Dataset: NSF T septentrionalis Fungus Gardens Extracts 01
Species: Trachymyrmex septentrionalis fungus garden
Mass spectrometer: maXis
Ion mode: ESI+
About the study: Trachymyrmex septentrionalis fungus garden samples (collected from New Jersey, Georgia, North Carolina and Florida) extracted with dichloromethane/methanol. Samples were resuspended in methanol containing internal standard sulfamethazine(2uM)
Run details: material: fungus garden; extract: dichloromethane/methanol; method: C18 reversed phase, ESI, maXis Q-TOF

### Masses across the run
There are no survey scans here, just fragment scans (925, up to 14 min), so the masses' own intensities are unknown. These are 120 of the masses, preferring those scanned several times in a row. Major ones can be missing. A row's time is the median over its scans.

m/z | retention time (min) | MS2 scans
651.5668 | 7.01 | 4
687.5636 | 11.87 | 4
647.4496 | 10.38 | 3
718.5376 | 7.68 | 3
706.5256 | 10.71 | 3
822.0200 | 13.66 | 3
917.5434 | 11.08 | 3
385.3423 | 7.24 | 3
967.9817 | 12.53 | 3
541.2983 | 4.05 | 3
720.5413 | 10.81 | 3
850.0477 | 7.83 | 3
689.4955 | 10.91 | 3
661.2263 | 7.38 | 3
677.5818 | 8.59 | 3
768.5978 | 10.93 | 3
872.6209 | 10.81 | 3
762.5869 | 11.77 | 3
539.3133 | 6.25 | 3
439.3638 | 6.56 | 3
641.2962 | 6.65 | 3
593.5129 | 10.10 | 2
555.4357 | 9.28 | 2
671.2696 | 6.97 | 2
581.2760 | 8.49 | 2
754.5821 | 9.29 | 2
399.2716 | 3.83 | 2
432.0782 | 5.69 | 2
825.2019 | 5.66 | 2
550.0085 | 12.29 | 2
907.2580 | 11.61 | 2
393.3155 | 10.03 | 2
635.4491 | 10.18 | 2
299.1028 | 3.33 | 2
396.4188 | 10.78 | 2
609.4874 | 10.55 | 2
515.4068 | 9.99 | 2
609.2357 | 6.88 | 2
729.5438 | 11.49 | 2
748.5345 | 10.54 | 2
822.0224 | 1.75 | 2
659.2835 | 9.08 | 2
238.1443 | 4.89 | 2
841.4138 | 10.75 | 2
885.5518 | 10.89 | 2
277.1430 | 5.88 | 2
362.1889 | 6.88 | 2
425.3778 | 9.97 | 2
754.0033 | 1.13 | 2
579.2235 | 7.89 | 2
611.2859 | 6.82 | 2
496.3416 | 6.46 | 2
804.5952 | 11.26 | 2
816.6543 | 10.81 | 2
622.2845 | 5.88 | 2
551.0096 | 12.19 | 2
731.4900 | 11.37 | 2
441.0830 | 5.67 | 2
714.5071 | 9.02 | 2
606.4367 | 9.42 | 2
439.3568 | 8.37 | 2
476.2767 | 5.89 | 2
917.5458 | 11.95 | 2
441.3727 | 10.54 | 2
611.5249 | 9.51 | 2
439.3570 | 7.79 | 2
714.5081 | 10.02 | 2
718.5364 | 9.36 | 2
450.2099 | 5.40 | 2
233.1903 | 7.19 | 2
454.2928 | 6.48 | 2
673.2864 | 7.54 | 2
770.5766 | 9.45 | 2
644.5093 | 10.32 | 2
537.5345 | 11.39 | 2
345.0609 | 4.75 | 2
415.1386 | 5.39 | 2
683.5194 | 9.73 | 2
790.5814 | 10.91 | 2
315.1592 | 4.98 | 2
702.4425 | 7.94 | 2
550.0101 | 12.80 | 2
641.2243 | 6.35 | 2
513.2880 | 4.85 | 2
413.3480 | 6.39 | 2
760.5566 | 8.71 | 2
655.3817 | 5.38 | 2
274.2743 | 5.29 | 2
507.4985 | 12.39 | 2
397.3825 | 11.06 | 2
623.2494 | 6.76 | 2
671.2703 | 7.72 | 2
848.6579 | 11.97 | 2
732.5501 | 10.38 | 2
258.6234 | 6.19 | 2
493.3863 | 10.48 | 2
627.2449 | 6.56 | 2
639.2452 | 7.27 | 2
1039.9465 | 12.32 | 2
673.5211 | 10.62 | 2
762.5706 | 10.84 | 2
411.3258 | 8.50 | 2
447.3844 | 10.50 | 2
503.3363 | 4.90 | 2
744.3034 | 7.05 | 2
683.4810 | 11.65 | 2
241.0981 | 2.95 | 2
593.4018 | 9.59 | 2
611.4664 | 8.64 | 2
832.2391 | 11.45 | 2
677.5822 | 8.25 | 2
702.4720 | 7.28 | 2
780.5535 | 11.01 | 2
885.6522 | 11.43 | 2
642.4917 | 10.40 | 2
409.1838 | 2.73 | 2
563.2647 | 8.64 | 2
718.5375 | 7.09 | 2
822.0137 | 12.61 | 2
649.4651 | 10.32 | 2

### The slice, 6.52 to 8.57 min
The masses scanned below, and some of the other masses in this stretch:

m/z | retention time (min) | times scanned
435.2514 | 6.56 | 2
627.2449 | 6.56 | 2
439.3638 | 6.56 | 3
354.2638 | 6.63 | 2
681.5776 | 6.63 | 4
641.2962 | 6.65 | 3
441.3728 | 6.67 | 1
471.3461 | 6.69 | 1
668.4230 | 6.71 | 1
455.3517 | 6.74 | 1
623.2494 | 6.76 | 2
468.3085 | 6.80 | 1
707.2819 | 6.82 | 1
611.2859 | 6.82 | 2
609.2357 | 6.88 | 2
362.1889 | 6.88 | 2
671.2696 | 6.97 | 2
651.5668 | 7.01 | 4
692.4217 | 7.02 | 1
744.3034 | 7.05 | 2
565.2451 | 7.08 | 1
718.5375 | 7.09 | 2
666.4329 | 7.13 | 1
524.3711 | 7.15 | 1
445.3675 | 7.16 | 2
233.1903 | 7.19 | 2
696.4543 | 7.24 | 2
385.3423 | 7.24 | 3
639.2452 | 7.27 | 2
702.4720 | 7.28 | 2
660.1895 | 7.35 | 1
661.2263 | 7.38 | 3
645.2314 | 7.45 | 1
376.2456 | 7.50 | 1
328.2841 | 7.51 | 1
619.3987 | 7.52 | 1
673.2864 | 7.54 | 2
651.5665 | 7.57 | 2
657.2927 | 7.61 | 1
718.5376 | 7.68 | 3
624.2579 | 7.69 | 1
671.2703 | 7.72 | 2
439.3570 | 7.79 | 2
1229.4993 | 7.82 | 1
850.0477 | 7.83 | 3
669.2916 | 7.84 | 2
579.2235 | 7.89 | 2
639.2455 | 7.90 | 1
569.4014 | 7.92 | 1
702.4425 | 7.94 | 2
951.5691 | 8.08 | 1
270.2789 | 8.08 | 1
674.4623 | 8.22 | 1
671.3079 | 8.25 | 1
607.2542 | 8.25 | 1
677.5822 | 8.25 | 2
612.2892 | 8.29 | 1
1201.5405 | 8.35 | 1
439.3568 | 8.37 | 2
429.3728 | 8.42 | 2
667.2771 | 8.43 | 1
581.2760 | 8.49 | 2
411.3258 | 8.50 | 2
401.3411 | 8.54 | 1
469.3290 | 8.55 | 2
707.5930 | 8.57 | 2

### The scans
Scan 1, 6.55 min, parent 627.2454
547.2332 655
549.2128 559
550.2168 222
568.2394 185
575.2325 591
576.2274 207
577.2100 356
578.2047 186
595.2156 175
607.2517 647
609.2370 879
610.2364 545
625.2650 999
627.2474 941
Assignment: Tentative composition C34H35N4O8+.

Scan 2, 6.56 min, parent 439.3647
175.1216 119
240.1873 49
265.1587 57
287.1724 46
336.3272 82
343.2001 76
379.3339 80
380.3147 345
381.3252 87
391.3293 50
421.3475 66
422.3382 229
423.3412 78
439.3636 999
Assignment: A weak lead: FA 18:1 amide of arginine, C24H46N4O3, [M+H]+.
Peak formulas, by exact mass:
  m/z 439.3636 C24H47N4O3+ (precursor)
  m/z 422.3382 C24H44N3O3+ (NH3 lost)
  m/z 380.3147 C23H42NO3+ (CH5N3 lost)
  m/z 336.3272 C22H42NO+
  m/z 240.1873 C18H24+•

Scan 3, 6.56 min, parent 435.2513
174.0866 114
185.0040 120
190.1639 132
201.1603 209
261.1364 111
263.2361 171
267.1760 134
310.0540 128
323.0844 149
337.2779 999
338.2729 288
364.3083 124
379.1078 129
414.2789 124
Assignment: Tentative composition C21H40O7P+. Much of the strong signal is not assigned to this ion.

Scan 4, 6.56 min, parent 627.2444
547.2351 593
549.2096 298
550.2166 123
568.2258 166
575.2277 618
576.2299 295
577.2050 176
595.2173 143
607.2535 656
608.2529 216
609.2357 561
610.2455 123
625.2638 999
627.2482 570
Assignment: Neutral losses: H2O to 609.2357, CH4O to 595.2173.

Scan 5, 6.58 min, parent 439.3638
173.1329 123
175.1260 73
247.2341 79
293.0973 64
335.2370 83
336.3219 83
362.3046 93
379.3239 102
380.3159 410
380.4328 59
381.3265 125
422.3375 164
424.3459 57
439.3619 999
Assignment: Tentative composition C24H47N4O3+.

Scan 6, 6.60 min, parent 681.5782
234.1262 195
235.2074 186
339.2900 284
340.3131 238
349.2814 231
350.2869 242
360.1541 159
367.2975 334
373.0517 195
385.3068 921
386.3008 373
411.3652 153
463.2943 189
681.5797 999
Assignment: Tentative composition C40H77N2O6+. This scan alone may not settle the call.

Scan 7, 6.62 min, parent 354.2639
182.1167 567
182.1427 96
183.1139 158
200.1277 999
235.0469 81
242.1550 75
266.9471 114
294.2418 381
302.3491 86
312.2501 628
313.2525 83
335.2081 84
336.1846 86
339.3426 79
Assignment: Tentative composition C20H36NO4+. This scan alone may not settle the call.
Peak formulas, by exact mass:
  m/z 294.2418 C18H32NO2+ (C2H4O2 lost)
  m/z 200.1277 C10H18NO3+
  m/z 182.1167 C10H16NO2+

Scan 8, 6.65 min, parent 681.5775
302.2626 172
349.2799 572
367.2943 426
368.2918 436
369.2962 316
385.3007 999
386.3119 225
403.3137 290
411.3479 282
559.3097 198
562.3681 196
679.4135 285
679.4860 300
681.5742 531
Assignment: Tentative composition C40H77N2O6+. This scan alone may not settle the call.

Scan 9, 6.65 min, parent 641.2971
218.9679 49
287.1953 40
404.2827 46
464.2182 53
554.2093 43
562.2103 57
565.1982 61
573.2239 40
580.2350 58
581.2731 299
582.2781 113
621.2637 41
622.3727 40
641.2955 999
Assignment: Tentative composition C36H41N4O7+. This scan alone may not settle the call.
Possible structures for C36H40N4O7 [M+H]+ (probability):
  CCC1c2cc3[nH]c4c(c3C)C(=O)C(O)(C(=O)OC)c4c3nc(cc4[nH]c(cc(n2)C1C)c(C(C)=O)c4C)C(C)C3CCC(=O)OC: 0.14
  CC(=O)OC(C)C1=C(C)c2cc3[nH]c(cc4[nH]c(cc5nc(cc1n2)C(C)=C5CCC(=O)O)c(CCC(=O)O)c4C)c(C)c3C(C)O: 0.12
  CC(=O)OC(C)C1=C(C)c2cc3nc(cc4[nH]c(cc5[nH]c(cc1n2)c(C)c5C(C)O)c(C)c4CCC(=O)O)C(CCC(=O)O)=C3C: 0.09
  other: 0.65
Peak formulas, by exact mass:
  m/z 581.2731 C34H37N4O5+ (C2H4O2 lost)
  m/z 580.2350 C35H34NO7+ (CH7N3 lost)
  m/z 573.2239 C35H31N3O5+•
  m/z 562.2103 C34H30N2O6+•
  m/z 464.2182 C26H30N3O5+
  m/z 404.2827 C27H36N2O+•
  m/z 287.1953 C14H27N2O4+

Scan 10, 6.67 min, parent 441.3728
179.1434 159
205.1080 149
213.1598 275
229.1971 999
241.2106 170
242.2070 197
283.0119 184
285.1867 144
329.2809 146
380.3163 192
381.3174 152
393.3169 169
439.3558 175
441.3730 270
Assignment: Tentative composition C30H49O2+.

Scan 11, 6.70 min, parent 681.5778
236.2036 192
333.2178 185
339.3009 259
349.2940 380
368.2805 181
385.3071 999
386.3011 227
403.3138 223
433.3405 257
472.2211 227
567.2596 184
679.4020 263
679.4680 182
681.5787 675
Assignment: Tentative composition C40H77N2O6+. This scan alone may not settle the call.

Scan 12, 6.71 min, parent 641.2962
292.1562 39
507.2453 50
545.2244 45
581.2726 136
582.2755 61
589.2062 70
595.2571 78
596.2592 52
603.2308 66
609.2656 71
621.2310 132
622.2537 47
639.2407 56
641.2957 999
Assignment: Tentative composition C36H41N4O7+.

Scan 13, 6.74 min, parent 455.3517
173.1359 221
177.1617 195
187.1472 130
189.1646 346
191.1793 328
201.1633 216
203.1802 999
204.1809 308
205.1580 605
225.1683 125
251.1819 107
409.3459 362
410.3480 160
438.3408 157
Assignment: The ion is C30H47O3+. Class: Prenol lipids.
Possible structures (probability):
  Hederagenin, CC1(C)CCC2(C(=O)O)CCC3(C)C(=CCC4C5(C)CCC(O)C(C)(CO)C5CCC43C)C2C1 as [M+H-H2O]+: 0.19
  Maslinic acid, CC1(C)CCC2(C(=O)O)CCC3(C)C(=CCC4C5(C)CC(O)C(O)C(C)(C)C5CCC43C)C2C1 as [M+H-H2O]+: 0.12
  Corosolic acid, CC1CCC2(C(=O)O)CCC3(C)C(=CCC4C5(C)CC(O)C(O)C(C)(C)C5CCC43C)C2C1C as [M+H-H2O]+: 0.09
  oleanonic acid, CC1(C)CCC2(C(=O)O)CCC3(C)C(=CCC4C5(C)CCC(=O)C(C)(C)C5CCC43C)C2C1 as [M+H]+: 0.05
  other: 0.55
Peak formulas, by exact mass:
  m/z 409.3459 C29H45O+ (CH2O2 lost)
  m/z 205.1580 C14H21O+
  m/z 203.1802 C15H23+
  m/z 201.1633 C15H21+
  m/z 191.1793 C14H23+
  m/z 187.1472 C14H19+

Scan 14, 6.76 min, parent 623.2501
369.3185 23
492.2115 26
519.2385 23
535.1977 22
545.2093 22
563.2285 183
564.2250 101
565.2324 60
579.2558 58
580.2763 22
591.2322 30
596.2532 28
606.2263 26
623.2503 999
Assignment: C35H35N4O7+; most likely C35H34N4O7 as [M+H]+. No structure assigned. Class: Tetrapyrroles and derivatives. This scan alone may not settle the call.
Possible structures for C35H34N4O7 [M+H]+ (probability):
  CCC1=C(C)c2cc3nc(cc4[nH]c(c5c6[nH]c(cc1n2)c(C)c6C(=O)OC5=O)C(CCC(=O)OC)C4C)C(C)=C3C=CC(=O)O: 0.14
  C=CC1=C(C)C2=NC1=CC1=NC(=CC3=NC4=C(C5=NC(=C2)C(C)C5CCC(=O)O)C(O)(C(=O)OC)OC(=O)C4=C3C)C(CC)=C1C (in silico): 0.07
  other: 0.79
Peak formulas, by exact mass:
  m/z 623.2503 C35H35N4O7+ (precursor)
  m/z 564.2250 C34H32N2O6+•
  m/z 563.2285 C33H31N4O5+ (C2H4O2 lost)
  m/z 535.1977 C31H27N4O5+ (C4H8O2 lost)
  m/z 492.2115 C27H30N3O6+

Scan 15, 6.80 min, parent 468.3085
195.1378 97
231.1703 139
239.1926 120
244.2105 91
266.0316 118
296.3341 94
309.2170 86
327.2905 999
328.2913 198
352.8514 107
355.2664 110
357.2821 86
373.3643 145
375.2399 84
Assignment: LPE 17:0, C22H46NO7P, [M+H]+; lysophosphatidylethanolamine by its class-specific fragments.
Peak formulas, by exact mass:
  m/z 327.2905 C20H39O3+
  m/z 195.1378 C12H19O2+

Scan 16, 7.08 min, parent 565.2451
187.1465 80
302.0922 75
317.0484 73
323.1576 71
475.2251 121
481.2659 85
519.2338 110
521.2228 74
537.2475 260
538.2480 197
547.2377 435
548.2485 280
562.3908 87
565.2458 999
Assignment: Tentative composition C33H33N4O5+. This scan alone may not settle the call.

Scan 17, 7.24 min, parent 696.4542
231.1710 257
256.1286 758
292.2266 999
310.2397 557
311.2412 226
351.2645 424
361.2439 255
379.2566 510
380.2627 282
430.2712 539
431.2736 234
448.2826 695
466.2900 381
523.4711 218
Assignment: C35H62N5O9+; most likely C35H61N5O9 as [M+H]+. No structure assigned. Class: Peptidomimetics.
Possible structures for C35H61N5O9 [M+H]+ (probability):
  Stephensiolide J, CCCCCCCCC=CCCCC(=O)NC1C(=O)NC(CO)C(=O)NC(CO)C(=O)NC(C(C)C)C(=O)NC(C(C)CC)C(=O)OC1C: 0.16
  other: 0.84
Peak formulas, by exact mass:
  m/z 466.2900 C24H40N3O6+
  m/z 448.2826 C26H40O6+•
  m/z 361.2439 C16H33N4O5+
  m/z 351.2645 C20H35N2O3+
  m/z 310.2397 C21H30N2+•
  m/z 292.2266 C18H30NO2+
  m/z 256.1286 C11H18N3O4+
  m/z 231.1710 C11H23N2O3+

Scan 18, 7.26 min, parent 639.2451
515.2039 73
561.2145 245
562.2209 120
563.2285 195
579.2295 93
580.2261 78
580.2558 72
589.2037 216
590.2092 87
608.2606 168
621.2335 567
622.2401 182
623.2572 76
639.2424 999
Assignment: C35H35N4O8+; most likely C35H34N4O8 as [M+H]+. No structure assigned. Class: Tetrapyrroles and derivatives.
Peak formulas, by exact mass:
  m/z 639.2424 C35H35N4O8+ (precursor)
  m/z 622.2401 C35H34N4O7+•
  m/z 621.2335 C35H33N4O7+ (H2O lost)
  m/z 563.2285 C33H31N4O5+ (C2H4O3 lost)
  m/z 561.2145 C33H29N4O5+ (C2H6O3 lost)

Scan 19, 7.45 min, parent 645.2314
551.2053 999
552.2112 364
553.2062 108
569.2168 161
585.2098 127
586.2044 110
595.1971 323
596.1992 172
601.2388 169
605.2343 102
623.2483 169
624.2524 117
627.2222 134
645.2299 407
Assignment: Tentative composition C35H34N4NaO7+. Another ion of the same compound would help confirm this.
Peak formulas, by exact mass:
  m/z 645.2299 C35H34N4NaO7+ (precursor)
  m/z 627.2222 C35H32N4NaO6+ (H2O lost)
  m/z 601.2388 C34H34N4NaO5+ (CO2 lost)
  m/z 586.2044 C34H31N2NaO6+•
  m/z 585.2098 C33H30N4NaO5+ (C2H4O2 lost)

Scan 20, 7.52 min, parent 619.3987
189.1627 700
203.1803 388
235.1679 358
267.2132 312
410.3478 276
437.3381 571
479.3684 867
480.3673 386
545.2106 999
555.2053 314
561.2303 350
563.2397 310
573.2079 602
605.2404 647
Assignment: Tentative composition C39H55O6+. Much of the strong signal is not assigned to this ion.

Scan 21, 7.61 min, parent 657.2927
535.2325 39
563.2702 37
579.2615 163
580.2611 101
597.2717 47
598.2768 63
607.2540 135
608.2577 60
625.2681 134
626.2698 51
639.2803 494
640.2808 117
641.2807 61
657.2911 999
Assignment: C36H41N4O8+; most likely C36H40N4O8 as [M+H]+. No structure assigned. Class: Tetrapyrroles and derivatives.
Peak formulas, by exact mass:
  m/z 639.2803 C36H39N4O7+ (H2O lost)
  m/z 625.2681 C35H37N4O7+ (CH4O lost)
  m/z 607.2540 C35H35N4O6+
  m/z 597.2717 C34H37N4O6+ (C2H4O2 lost)
  m/z 579.2615 C34H35N4O5+ (C2H6O3 lost)

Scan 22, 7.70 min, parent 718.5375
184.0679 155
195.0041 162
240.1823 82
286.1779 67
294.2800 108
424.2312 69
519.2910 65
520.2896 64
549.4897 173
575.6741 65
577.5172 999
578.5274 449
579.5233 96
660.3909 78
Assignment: The ion is C39H77NO8P+. Class: Glycerophospholipids.
Peak formulas, by exact mass:
  m/z 578.5274 C33H73NO4P+
  m/z 577.5172 C37H69O4+
  m/z 294.2800 C19H36NO+
  m/z 286.1779 C11H29NO5P+
  m/z 195.0041 C5H8O6P+

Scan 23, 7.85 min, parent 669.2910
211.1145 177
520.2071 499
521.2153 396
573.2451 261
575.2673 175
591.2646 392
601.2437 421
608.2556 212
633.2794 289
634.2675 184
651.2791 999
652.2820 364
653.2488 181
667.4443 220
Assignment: Tentative composition C37H41N4O8+.

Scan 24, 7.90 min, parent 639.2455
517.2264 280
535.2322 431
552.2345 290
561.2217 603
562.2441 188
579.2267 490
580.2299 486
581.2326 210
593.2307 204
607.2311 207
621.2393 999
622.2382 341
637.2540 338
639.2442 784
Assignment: Tentative composition C35H35N4O8+.

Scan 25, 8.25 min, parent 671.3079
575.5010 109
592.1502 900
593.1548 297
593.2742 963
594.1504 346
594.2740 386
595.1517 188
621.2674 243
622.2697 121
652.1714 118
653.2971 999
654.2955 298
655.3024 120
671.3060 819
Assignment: Tentative composition C37H43N4O8+. This scan alone may not settle the call.
Peak formulas, by exact mass:
  m/z 671.3060 C37H43N4O8+ (precursor)
  m/z 653.2971 C37H41N4O7+ (H2O lost)
  m/z 621.2674 C36H37N4O6+
  m/z 594.2740 C36H38N2O6+•
  m/z 593.2742 C35H37N4O5+ (C2H6O3 lost)

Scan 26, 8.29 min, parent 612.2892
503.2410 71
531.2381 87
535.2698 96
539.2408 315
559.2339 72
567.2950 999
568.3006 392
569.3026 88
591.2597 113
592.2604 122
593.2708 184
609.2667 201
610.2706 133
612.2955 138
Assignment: Tentative composition C35H39N4O6+. What was isolated is the M+1 isotope of that ion.

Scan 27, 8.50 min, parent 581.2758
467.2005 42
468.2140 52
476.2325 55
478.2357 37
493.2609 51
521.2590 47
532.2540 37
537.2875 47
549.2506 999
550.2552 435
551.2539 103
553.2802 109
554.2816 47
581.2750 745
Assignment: Neutral losses: CO to 553.2802, CH4O to 549.2506.

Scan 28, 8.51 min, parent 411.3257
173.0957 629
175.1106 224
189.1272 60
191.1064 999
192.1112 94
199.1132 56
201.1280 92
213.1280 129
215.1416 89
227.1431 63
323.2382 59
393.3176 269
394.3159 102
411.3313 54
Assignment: C28H43O2+; most likely C28H42O2 as [M+H]+. No structure assigned. Class: Steroids and steroid derivatives.
Possible structures (probability):
  C=C(CCC(C)C1CCC2C3=C(CCC21C)C1(C)CCC(O)CC1=CC3=O)C(C)C as [M+H]+ (in silico): 0.18
  Ergosterol peroxide, CC(C)C(C)C=CC(C)C1CCC2C1(C)CCC1C23C=CC2(CC(O)CCC12C)OO3 as [M+H-H2O]+: 0.13
  other: 0.69
Peak formulas, by exact mass:
  m/z 323.2382 C23H31O+ (C5H12O lost)
  m/z 227.1431 C16H19O+
  m/z 213.1280 C15H17O+
  m/z 201.1280 C14H17O+
  m/z 191.1064 C12H15O2+
  m/z 189.1272 C13H17O+
  m/z 175.1106 C12H15O+
  m/z 173.0957 C12H13O+

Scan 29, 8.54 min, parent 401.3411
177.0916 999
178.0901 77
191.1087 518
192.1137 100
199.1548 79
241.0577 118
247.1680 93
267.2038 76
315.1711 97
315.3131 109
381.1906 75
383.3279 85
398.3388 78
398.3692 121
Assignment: The ion is C27H45O2+.
Possible structures for C27H44O2 [M+H]+ (probability):
  2-methyl-6-phytyl-1,4-benzoquinone, CC(=CCC1=CC(=O)C=C(C)C1=O)CCCC(C)CCCC(C)CCCC(C)C: 0.17
  CC(=CCC1=C(C)C(=O)C=CC1=O)CCCC(C)CCCC(C)CCCC(C)C: 0.10
  CC(=CCC1=CC(=O)C(C)=CC1=O)CCCC(C)CCCC(C)CCCC(C)C: 0.07
  6-phytyltoluquinone, CC(=CCC1=C(C)C(=O)C(=O)C=C1)CCCC(C)CCCC(C)CCCC(C)C: 0.05
  5-phytyltoluquinone, CC(=CCC1=CC(=O)C(=O)C(C)=C1)CCCC(C)CCCC(C)CCCC(C)C: 0.03
  other: 0.58
Peak formulas, by exact mass:
  m/z 247.1680 C16H23O2+
  m/z 177.0916 C11H13O2+

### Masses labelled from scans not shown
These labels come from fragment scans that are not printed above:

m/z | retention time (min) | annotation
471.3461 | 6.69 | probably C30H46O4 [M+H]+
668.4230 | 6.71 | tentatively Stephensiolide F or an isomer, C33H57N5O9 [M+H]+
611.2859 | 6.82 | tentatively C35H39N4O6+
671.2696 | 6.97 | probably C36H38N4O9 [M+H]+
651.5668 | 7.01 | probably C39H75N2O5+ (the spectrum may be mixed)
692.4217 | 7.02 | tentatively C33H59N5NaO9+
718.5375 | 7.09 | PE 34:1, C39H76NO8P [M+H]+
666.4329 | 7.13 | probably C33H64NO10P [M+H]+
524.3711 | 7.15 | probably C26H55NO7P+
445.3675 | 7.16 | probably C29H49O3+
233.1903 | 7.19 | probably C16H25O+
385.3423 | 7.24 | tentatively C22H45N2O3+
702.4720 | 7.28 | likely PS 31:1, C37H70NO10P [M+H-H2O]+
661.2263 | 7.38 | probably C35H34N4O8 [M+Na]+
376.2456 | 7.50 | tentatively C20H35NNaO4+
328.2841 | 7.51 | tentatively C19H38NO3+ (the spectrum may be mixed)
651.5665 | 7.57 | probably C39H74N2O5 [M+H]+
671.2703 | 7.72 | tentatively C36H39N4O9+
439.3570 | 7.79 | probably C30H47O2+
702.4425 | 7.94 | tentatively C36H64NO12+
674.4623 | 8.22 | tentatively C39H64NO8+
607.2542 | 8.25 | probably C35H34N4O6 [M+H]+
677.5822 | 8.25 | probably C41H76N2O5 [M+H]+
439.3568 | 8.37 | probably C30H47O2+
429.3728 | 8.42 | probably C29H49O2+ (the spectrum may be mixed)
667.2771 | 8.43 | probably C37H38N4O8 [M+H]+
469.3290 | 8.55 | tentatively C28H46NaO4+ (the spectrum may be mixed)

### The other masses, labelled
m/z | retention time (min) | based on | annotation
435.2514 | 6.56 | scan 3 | tentatively C21H40O7P+ (the spectrum may be mixed)
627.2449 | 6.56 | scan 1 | tentatively C34H35N4O8+
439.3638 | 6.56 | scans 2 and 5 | tentatively FA 18:1 amide of arginine, C24H46N4O3 [M+H]+
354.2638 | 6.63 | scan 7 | tentatively C20H36NO4+
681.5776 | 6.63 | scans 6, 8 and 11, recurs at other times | tentatively C40H77N2O6+ (perhaps background, or a peak's tail)
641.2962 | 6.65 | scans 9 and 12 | tentatively C36H41N4O7+
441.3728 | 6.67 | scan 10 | tentatively C30H49O2+
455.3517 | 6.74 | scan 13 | C30H47O3+
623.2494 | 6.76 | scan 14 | probably C35H34N4O7 [M+H]+
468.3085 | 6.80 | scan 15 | LPE 17:0, C22H46NO7P [M+H]+
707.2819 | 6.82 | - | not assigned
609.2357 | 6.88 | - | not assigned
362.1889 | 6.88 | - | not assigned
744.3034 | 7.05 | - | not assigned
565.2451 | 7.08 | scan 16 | tentatively C33H33N4O5+
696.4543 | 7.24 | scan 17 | probably C35H61N5O9 [M+H]+
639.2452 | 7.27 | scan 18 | probably C35H34N4O8 [M+H]+
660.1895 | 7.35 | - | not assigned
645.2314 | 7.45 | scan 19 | tentatively C35H34N4NaO7+
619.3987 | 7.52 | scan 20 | tentatively C39H55O6+ (the spectrum may be mixed)
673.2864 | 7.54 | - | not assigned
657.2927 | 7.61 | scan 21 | probably C36H40N4O8 [M+H]+
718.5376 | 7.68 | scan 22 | C39H77NO8P+
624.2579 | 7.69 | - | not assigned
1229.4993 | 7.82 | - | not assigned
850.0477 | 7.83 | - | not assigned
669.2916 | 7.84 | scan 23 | tentatively C37H41N4O8+
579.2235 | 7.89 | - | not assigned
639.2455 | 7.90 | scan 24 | tentatively C35H35N4O8+
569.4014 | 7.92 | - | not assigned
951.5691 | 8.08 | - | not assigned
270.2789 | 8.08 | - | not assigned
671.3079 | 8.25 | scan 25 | tentatively C37H43N4O8+
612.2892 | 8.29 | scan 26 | perhaps an isotope peak of C35H39N4O6+
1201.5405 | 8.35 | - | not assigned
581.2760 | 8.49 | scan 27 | not assigned
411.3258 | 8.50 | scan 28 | probably C28H42O2 [M+H]+
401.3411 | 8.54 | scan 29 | C27H45O2+
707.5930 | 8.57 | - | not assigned